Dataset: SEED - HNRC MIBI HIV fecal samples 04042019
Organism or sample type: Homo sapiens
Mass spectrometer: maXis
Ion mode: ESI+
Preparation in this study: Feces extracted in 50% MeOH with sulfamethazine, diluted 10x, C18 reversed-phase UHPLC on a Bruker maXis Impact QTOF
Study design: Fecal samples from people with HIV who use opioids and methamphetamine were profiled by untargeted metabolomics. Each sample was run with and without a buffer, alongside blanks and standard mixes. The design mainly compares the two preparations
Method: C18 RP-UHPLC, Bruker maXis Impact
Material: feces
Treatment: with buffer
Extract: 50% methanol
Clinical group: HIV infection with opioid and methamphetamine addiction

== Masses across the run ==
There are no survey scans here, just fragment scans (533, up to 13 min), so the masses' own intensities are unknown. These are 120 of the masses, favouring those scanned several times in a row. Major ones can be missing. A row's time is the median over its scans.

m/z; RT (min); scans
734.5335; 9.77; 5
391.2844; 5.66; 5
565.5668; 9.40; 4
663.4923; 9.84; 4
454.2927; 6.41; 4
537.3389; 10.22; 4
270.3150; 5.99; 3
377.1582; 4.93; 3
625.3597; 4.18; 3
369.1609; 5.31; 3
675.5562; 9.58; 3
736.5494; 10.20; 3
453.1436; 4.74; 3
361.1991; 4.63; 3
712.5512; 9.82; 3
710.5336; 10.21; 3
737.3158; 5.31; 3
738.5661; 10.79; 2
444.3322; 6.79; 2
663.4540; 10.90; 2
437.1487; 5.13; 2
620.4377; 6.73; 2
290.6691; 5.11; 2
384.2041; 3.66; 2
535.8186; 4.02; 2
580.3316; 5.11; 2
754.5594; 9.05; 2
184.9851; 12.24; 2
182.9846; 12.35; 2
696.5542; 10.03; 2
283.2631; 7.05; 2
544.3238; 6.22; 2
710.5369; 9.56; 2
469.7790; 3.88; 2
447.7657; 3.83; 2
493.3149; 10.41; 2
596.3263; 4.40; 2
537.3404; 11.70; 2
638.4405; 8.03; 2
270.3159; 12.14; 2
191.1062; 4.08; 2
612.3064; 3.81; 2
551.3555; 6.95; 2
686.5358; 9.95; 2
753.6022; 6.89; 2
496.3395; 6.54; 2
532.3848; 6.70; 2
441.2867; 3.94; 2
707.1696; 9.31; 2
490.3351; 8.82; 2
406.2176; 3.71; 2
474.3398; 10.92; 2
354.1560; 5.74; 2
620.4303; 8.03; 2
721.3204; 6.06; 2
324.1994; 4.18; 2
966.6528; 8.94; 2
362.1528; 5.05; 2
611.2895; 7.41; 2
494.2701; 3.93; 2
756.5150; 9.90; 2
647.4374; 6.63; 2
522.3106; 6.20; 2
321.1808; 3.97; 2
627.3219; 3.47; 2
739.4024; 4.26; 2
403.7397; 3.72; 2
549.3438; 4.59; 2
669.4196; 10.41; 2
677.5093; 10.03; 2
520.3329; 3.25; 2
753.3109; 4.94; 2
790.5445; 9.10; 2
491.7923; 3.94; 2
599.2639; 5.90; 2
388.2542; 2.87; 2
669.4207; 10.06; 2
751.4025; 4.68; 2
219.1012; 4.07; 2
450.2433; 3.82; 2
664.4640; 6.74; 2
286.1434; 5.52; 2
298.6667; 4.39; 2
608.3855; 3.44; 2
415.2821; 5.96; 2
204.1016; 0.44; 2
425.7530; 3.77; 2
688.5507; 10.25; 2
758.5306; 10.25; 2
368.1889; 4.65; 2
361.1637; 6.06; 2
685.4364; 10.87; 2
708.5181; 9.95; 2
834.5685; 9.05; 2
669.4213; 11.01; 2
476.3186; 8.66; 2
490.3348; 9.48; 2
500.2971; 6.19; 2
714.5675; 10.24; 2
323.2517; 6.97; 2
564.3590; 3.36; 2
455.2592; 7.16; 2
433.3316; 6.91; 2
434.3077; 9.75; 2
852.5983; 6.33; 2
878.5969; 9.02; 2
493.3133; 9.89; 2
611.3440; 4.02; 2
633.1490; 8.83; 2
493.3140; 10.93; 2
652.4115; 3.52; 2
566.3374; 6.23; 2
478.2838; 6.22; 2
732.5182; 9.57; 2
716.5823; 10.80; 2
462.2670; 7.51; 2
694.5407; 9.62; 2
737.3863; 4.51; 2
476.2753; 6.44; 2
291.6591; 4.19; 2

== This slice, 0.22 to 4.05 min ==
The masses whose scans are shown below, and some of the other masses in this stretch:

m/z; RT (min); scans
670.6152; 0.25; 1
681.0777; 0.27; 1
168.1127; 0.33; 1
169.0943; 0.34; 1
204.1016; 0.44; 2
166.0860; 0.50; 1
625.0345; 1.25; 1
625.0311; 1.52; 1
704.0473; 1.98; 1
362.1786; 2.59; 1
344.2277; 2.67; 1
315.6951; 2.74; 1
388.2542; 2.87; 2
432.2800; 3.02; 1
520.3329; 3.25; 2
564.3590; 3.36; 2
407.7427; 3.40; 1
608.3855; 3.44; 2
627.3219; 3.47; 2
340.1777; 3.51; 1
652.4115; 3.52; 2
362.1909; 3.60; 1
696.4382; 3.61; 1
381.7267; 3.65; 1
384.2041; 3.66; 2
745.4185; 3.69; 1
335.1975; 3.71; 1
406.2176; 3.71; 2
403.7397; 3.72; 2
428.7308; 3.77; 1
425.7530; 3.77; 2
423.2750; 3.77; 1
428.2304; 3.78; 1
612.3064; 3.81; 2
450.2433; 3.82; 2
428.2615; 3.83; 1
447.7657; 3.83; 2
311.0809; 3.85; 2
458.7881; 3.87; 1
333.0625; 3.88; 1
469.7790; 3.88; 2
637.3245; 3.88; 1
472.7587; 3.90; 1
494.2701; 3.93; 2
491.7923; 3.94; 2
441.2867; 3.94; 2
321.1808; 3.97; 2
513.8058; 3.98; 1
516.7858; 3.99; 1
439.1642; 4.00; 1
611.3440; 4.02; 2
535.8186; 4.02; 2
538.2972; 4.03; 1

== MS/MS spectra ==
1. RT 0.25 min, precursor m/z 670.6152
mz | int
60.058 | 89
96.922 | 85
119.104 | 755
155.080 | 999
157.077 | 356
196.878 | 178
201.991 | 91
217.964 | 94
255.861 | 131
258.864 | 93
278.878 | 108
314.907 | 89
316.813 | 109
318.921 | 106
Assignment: Reads as inorganic or metal-containing ion.

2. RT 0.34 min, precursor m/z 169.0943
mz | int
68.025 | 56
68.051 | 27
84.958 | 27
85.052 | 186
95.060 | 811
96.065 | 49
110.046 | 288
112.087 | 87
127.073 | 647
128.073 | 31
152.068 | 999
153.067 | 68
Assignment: Best ion formula, uncertain: C4H9N8+. The call may need more than this one scan.
Chance of each structure for C4H8N8 [M+H]+: 2-(4,6-diamino-1,3,5-triazin-2-yl)guanidine, NC(N)=Nc1nc(N)nc(N)n1 0.47 | none of these 0.53

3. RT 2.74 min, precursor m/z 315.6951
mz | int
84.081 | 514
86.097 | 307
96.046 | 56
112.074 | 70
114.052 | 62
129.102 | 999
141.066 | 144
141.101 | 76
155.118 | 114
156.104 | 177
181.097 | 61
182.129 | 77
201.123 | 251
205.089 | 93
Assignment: By mass alone: 84.081 C5H10N+. Possible markers: 84.081 (lysine or pipecolate immonium). No formula scored well. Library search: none.

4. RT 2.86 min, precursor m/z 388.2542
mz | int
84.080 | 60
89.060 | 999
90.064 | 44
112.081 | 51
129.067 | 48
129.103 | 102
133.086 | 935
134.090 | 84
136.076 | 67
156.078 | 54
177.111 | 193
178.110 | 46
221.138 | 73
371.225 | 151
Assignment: Likely Octaethylene glycol, OCCOCCOCCOCCOCCOCCOCCOCCO (C16H34O9, [M+NH4]+). Class: Organooxygen compounds. This scan alone may not settle the call.
Chance of each structure for C16H34O9 [M+NH4]+: Octaethylene glycol, OCCOCCOCCOCCOCCOCCOCCOCCO 0.82 | none of these 0.18
Annotated peaks: m/z 133.086 C6H13O3+ from *CCOCCOCCO | m/z 89.060 C4H9O2+ from *CCOCCO

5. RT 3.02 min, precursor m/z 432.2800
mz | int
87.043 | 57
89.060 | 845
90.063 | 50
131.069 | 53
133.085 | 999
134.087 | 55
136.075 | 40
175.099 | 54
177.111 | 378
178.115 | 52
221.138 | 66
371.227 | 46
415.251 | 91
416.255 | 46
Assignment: Likely Nonaethylene glycol, OCCOCCOCCOCCOCCOCCOCCOCCOCCO (C18H38O10, [M+NH4]+). Class: Organooxygen compounds.
Chance of each structure for C18H38O10 [M+NH4]+: Nonaethylene glycol, OCCOCCOCCOCCOCCOCCOCCOCCOCCO 0.86 | none of these 0.14
Annotated peaks: m/z 371.227 C16H35O9+ from *OCCOCCOCCOCCOCCOCCOCCOCCO | m/z 221.138 C10H21O5+ from *CCOCCOCCOCCOCCO | m/z 177.111 C8H17O4+ from *CCOCCOCCOCCO | m/z 133.085 C6H13O3+ from *CCOCCOCCO | m/z 131.069 C6H11O3+ | m/z 89.060 C4H9O2+ from *CCOCCO | m/z 87.043 C4H7O2+

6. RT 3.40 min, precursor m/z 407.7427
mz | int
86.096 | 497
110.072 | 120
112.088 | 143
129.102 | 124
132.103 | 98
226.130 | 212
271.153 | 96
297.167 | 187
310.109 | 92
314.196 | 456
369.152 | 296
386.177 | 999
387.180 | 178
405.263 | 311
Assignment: By mass alone: 129.102 C6H13N2O+, 86.096 C5H12N+. Possible markers: 86.096 (leucine or isoleucine immonium). No formula scored well. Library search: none.

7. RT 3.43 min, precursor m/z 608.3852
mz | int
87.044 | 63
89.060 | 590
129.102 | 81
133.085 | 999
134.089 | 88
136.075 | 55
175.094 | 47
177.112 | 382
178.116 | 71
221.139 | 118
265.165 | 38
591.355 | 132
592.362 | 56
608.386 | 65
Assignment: Likely HO-PEG13-OH, OCCOCCOCCOCCOCCOCCOCCOCCOCCOCCOCCOCCOCCO (C26H54O14, [M+NH4]+).
Chance of each structure for C26H54O14 [M+NH4]+: HO-PEG13-OH, OCCOCCOCCOCCOCCOCCOCCOCCOCCOCCOCCOCCOCCO 0.84 | none of these 0.16
Annotated peaks: m/z 608.386 precursor | m/z 177.112 C8H17O4+ from *CCOCCOCCOCCO | m/z 133.085 C6H13O3+ from *CCOCCOCCO | m/z 89.060 C4H9O2+ from *CCOCCO | m/z 87.044 C4H7O2+

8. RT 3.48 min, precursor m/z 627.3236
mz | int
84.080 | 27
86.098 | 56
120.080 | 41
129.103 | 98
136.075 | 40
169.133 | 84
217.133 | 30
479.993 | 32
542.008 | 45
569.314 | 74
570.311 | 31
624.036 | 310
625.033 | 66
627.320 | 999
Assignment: By mass alone: 169.133 C9H17N2O+, 84.080 C5H10N+. No formula scored well. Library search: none.

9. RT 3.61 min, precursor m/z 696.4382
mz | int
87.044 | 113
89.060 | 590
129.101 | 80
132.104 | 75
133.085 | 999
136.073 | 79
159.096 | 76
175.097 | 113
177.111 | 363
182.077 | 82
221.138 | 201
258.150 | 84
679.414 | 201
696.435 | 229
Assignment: Likely HO-PEG15-OH, OCCOCCOCCOCCOCCOCCOCCOCCOCCOCCOCCOCCOCCOCCOCCO (C30H62O16, [M+NH4]+). Class: Organooxygen compounds.
Chance of each structure for C30H62O16 [M+NH4]+: HO-PEG15-OH, OCCOCCOCCOCCOCCOCCOCCOCCOCCOCCOCCOCCOCCOCCOCCO 0.72 | none of these 0.28
Annotated peaks: m/z 696.435 precursor | m/z 221.138 C10H21O5+ from *CCOCCOCCOCCOCCO | m/z 177.111 C8H17O4+ from *CCOCCOCCOCCO | m/z 175.097 C8H15O4+ | m/z 133.085 C6H13O3+ from *CCOCCOCCO | m/z 89.060 C4H9O2+ from *CCOCCO | m/z 87.044 C4H7O2+

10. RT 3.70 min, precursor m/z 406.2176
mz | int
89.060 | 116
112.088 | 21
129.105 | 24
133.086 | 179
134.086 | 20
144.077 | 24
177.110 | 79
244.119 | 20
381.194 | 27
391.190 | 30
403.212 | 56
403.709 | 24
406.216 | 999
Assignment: By mass alone: 144.077 C5H10N3O2+, 133.086 C6H13O3+. Possible markers: 133.086 (polyethylene glycol unit). No formula scored well. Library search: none.

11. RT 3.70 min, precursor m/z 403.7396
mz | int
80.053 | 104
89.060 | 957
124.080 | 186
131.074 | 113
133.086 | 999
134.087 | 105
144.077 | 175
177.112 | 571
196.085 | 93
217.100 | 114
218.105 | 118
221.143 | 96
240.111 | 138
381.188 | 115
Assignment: By mass alone: 133.086 C6H13O3+, 89.060 C4H9O2+. Possible markers: 133.086 (polyethylene glycol unit), 89.060 (polyethylene glycol unit). No formula scored well. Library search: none.

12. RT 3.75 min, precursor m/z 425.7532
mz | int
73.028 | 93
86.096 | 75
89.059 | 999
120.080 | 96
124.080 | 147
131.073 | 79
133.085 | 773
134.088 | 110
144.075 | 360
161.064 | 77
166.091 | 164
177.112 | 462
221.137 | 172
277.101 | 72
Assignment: By mass alone: 133.085 C6H13O3+, 89.059 C4H9O2+, 86.096 C5H12N+. Possible markers: 133.085 (polyethylene glycol unit), 89.059 (polyethylene glycol unit). No formula scored well. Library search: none.

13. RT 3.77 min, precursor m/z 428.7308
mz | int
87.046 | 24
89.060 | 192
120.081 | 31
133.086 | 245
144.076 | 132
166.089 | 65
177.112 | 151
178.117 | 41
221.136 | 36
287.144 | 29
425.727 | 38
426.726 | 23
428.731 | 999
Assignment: By mass alone: 144.076 C5H10N3O2+, 133.086 C6H13O3+, 89.060 C4H9O2+. Possible markers: 133.086 (polyethylene glycol unit), 89.060 (polyethylene glycol unit). No formula scored well. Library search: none.

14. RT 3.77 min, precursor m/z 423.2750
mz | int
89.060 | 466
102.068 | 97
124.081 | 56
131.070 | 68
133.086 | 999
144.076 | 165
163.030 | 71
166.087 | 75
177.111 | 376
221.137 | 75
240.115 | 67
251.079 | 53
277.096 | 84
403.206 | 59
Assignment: By mass alone: 144.076 C5H10N3O2+, 133.086 C6H13O3+, 131.070 C6H11O3+, 89.060 C4H9O2+. Possible markers: 133.086 (polyethylene glycol unit), 89.060 (polyethylene glycol unit). No formula scored well. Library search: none.

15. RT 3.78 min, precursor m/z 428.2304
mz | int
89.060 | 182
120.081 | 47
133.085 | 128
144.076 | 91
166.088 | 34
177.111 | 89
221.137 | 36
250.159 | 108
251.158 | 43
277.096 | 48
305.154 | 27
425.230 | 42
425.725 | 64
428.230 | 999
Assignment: By mass alone: 144.076 C5H10N3O2+, 120.081 C8H10N+, 89.060 C4H9O2+. Possible markers: 120.081 (phenylalanine immonium), 89.060 (polyethylene glycol unit). No formula scored well. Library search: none.

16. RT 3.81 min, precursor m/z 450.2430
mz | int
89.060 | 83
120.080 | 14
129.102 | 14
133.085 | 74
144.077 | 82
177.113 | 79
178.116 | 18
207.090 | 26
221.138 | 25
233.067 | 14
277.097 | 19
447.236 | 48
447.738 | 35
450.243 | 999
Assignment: By mass alone: 144.077 C5H10N3O2+, 129.102 C6H13N2O+, 120.080 C8H10N+. Possible markers: 120.080 (phenylalanine immonium). No formula scored well. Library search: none.

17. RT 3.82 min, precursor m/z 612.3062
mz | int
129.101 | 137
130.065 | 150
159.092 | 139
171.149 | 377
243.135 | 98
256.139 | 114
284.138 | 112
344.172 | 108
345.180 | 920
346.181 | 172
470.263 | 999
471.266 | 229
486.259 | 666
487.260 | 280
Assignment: By mass alone: 171.149 C9H19N2O+, 130.065 C9H8N+. Possible markers: 130.065 (indole methylene). No formula scored well. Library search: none.

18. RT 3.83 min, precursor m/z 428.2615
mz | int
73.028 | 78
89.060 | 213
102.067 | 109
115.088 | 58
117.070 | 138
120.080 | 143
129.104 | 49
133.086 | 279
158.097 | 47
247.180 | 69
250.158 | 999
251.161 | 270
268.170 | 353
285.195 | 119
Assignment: By mass alone: 133.086 C6H13O3+, 120.080 C8H10N+, 117.070 C9H9+, 73.028 C3H5O2+. Possible markers: 133.086 (polyethylene glycol unit). No formula scored well. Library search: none.

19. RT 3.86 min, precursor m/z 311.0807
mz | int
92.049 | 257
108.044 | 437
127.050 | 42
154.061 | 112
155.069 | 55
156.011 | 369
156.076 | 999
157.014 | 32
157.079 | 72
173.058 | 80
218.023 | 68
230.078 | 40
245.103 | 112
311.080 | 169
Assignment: Likely Sulfadimethoxine, COc1cc(NS(=O)(=O)c2ccc(N)cc2)nc(OC)n1 (C12H14N4O4S, [M+H]+).
Chance of each structure for C12H14N4O4S [M+H]+: Sulfadimethoxine, COc1cc(NS(=O)(=O)c2ccc(N)cc2)nc(OC)n1 0.79 | sulphamoprine, COc1cc(OC)nc(NS(=O)(=O)c2ccc(N)cc2)n1 0.09 | Sulfadoxine, COc1ncnc(NS(=O)(=O)c2ccc(N)cc2)c1OC 0.05 | none of these 0.07
Annotated peaks: m/z 311.080 precursor | m/z 245.103 C12H13N4O2+ (H2O2S lost) | m/z 218.023 C6H8N3O4S+ from *S(=O)(=O)Nc1cc(OC)nc(OC)n1 | m/z 156.076 C6H10N3O2+ from *Nc1cc(OC)nc(OC)n1 | m/z 156.011 C6H6NO2S+ from *S(=O)(=O)c1ccc(N)cc1 | m/z 154.061 C6H8N3O2+ from *Nc1cc(OC)nc(OC)n1 | m/z 127.050 C5H7N2O2+ | m/z 108.044 C6H6NO+ | m/z 92.049 C6H6N+ from *c1ccc(N)cc1

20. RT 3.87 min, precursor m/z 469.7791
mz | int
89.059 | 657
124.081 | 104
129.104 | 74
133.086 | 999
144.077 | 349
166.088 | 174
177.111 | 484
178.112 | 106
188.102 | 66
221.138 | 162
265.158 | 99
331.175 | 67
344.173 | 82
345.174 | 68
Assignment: By mass alone: 133.086 C6H13O3+, 89.059 C4H9O2+. Possible markers: 133.086 (polyethylene glycol unit), 89.059 (polyethylene glycol unit). No formula scored well. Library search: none.

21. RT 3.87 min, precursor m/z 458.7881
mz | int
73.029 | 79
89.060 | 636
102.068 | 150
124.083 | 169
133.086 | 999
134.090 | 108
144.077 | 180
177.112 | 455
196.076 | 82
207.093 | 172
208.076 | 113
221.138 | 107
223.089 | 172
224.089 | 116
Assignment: By mass alone: 144.077 C5H10N3O2+, 133.086 C6H13O3+, 73.029 C3H5O2+. Possible markers: 133.086 (polyethylene glycol unit). No formula scored well. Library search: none.

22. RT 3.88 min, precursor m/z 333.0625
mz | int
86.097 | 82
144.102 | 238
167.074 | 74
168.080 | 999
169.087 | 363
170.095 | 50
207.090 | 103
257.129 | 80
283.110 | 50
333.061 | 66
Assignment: Comes out with scan 19, and the two masses fit one molecule, C12H14N4O4S, as [M+H]+ there and [M+Na]+ here. That would make the ion C12H14N4NaO4S+.

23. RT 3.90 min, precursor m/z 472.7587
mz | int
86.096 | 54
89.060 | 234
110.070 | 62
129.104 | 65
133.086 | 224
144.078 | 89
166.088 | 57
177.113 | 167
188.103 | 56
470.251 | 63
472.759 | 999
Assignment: By mass alone: 133.086 C6H13O3+, 86.096 C5H12N+. Possible markers: 133.086 (polyethylene glycol unit), 86.096 (leucine or isoleucine immonium). No formula scored well. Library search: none.

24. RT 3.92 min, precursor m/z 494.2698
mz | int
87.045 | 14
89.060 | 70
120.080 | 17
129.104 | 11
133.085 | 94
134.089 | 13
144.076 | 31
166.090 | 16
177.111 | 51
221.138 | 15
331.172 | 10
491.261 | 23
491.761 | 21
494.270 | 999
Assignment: By mass alone: 144.076 C5H10N3O2+, 120.080 C8H10N+. Possible markers: 120.080 (phenylalanine immonium). No formula scored well. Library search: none.

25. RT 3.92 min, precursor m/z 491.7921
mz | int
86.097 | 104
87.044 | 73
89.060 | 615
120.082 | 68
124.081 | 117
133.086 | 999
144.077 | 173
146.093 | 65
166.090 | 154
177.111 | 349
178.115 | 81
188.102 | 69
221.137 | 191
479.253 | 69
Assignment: By mass alone: 144.077 C5H10N3O2+, 133.086 C6H13O3+, 87.044 C4H7O2+, 86.097 C5H12N+. Possible markers: 133.086 (polyethylene glycol unit). No formula scored well. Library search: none.

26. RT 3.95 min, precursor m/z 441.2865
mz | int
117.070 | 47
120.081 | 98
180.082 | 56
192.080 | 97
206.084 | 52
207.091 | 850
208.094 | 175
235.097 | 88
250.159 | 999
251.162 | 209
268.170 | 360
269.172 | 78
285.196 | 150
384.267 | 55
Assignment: C25H37N4O3+; most likely C25H36N4O3 as [M+H]+. No structure assigned.
Chance of each structure for C25H36N4O3 [M+H]+: CNC(=O)NC(C(=O)NC(Cc1ccccc1)CC(O)C(N)Cc1ccccc1)C(C)C (in silico) 0.17 | none of these 0.83
Annotated peaks: m/z 285.196 C18H25N2O+ | m/z 268.170 C18H22NO+ | m/z 250.159 C18H20N+ | m/z 235.097 C14H11N4+ | m/z 207.091 C14H11N2+ | m/z 192.080 C14H10N+ | m/z 120.081 C8H10N+ | m/z 117.070 C9H9+

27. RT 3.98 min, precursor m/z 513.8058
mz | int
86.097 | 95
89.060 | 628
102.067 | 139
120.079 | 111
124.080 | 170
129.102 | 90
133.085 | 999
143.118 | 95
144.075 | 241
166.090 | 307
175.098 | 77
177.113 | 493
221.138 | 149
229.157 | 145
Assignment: By mass alone: 143.118 C7H15N2O+, 129.102 C6H13N2O+, 89.060 C4H9O2+. Possible markers: 89.060 (polyethylene glycol unit). No formula scored well. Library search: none.

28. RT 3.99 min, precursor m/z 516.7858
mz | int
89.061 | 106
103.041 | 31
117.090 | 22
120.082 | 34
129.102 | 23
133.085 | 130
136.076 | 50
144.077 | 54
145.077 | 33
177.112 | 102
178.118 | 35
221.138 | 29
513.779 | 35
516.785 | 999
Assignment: By mass alone: 144.077 C5H10N3O2+, 136.076 C8H10NO+, 129.102 C6H13N2O+, 117.090 C6H13O2+. Possible markers: 136.076 (tyrosine immonium). No formula scored well. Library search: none.

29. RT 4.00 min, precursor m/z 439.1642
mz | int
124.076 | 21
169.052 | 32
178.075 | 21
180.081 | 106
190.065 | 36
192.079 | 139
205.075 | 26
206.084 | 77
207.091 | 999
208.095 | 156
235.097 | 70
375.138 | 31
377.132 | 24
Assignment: Tentatively CC(O)CCc1nc(Cl)c(CO)n1Cc1ccc(-c2ccccc2-c2nn[nH]n2)cc1 or a related isomer (C22H23ClN6O2, [M+H]+).
Chance of each structure for C22H23ClN6O2 [M+H]+: CC(O)CCc1nc(Cl)c(CO)n1Cc1ccc(-c2ccccc2-c2nn[nH]n2)cc1 0.41 | CCCC(O)c1nc(Cl)c(CO)n1Cc1ccc(-c2ccccc2-c2nn[nH]n2)cc1 0.06 | none of these 0.53
Annotated peaks: m/z 235.097 C14H11N4+ | m/z 207.091 C14H11N2+ | m/z 180.081 C13H10N+

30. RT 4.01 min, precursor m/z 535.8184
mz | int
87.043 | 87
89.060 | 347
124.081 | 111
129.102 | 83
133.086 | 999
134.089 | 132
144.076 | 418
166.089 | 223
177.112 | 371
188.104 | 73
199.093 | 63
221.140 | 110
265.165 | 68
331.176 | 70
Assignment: By mass alone: 144.076 C5H10N3O2+, 133.086 C6H13O3+, 129.102 C6H13N2O+, 89.060 C4H9O2+. Possible markers: 133.086 (polyethylene glycol unit), 89.060 (polyethylene glycol unit). No formula scored well. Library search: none.

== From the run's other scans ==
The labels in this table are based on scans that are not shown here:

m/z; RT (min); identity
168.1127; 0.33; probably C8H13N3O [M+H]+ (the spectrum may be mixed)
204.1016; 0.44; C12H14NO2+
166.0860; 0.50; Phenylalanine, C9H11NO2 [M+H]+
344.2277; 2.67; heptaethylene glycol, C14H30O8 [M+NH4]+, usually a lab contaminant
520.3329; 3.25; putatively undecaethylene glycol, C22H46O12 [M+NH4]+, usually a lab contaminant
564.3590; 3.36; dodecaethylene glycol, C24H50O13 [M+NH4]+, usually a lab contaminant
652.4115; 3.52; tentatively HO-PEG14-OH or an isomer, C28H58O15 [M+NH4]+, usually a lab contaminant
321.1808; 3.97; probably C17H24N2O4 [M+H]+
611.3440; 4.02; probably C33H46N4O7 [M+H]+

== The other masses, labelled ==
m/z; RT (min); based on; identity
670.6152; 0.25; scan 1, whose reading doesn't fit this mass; unassigned
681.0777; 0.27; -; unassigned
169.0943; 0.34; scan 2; tentatively C4H9N8+
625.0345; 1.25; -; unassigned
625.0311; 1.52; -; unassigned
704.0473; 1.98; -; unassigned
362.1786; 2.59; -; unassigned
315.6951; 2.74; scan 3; unassigned
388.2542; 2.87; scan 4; likely Octaethylene glycol, C16H34O9 [M+NH4]+, usually a lab contaminant
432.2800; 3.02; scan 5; likely Nonaethylene glycol, C18H38O10 [M+NH4]+, usually a lab contaminant
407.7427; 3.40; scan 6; unassigned
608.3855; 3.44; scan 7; likely HO-PEG13-OH, C26H54O14 [M+NH4]+, usually a lab contaminant
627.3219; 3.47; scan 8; unassigned
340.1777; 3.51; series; likely a PEG-type polymer or detergent, in a series with steps of C2H4O
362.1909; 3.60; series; likely a PEG-type polymer or detergent, in a series with steps of C2H4O
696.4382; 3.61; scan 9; likely HO-PEG15-OH, C30H62O16 [M+NH4]+, usually a lab contaminant
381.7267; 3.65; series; likely a PEG-type polymer or detergent, in a series with steps of C2H4O
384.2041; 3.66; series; likely a PEG-type polymer or detergent, in a series with steps of C2H4O
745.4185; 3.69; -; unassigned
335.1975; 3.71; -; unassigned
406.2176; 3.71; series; likely a PEG-type polymer or detergent, in a series with steps of C2H4O
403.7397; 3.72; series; likely a PEG-type polymer or detergent, in a series with steps of C2H4O
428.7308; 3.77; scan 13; unassigned
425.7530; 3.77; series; likely a PEG-type polymer or detergent, in a series with steps of C2H4O
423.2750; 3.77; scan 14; unassigned
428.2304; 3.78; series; likely a PEG-type polymer or detergent, in a series with steps of C2H4O
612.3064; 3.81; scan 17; unassigned
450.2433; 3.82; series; likely a PEG-type polymer or detergent, in a series with steps of C2H4O
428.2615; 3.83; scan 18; unassigned
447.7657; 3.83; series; likely a PEG-type polymer or detergent, in a series with steps of C2H4O
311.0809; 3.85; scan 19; likely Sulfadimethoxine, C12H14N4O4S [M+H]+, often an added standard
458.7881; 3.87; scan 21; unassigned
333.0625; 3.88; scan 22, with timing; probably [M+Na]+ of the molecule that gives 311.0809 (likely Sulfadimethoxine), often an added standard
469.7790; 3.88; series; likely a PEG-type polymer or detergent, in a series with steps of C2H4O
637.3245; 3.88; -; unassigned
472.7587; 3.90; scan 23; unassigned
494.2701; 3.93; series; likely a PEG-type polymer or detergent, in a series with steps of C2H4O
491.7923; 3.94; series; likely a PEG-type polymer or detergent, in a series with steps of C2H4O
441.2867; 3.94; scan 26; probably C25H36N4O3 [M+H]+
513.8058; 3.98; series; likely a PEG-type polymer or detergent, in a series with steps of C2H4O
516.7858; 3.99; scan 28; unassigned
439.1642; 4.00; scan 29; tentatively CC(O)CCc1nc(Cl)c(CO)n1Cc1ccc(-c2ccccc2-c2nn[nH]n2)cc1 or an isomer, C22H23ClN6O2 [M+H]+
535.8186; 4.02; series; likely a PEG-type polymer or detergent, in a series with steps of C2H4O
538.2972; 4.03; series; likely a PEG-type polymer or detergent, in a series with steps of C2H4O

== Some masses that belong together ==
- At 3.85 min, 2 masses probably come from one molecule, likely Sulfadimethoxine (C12H14N4O4S), often an added standard: 311.0809 [M+H]+ and 333.0625 [M+Na]+.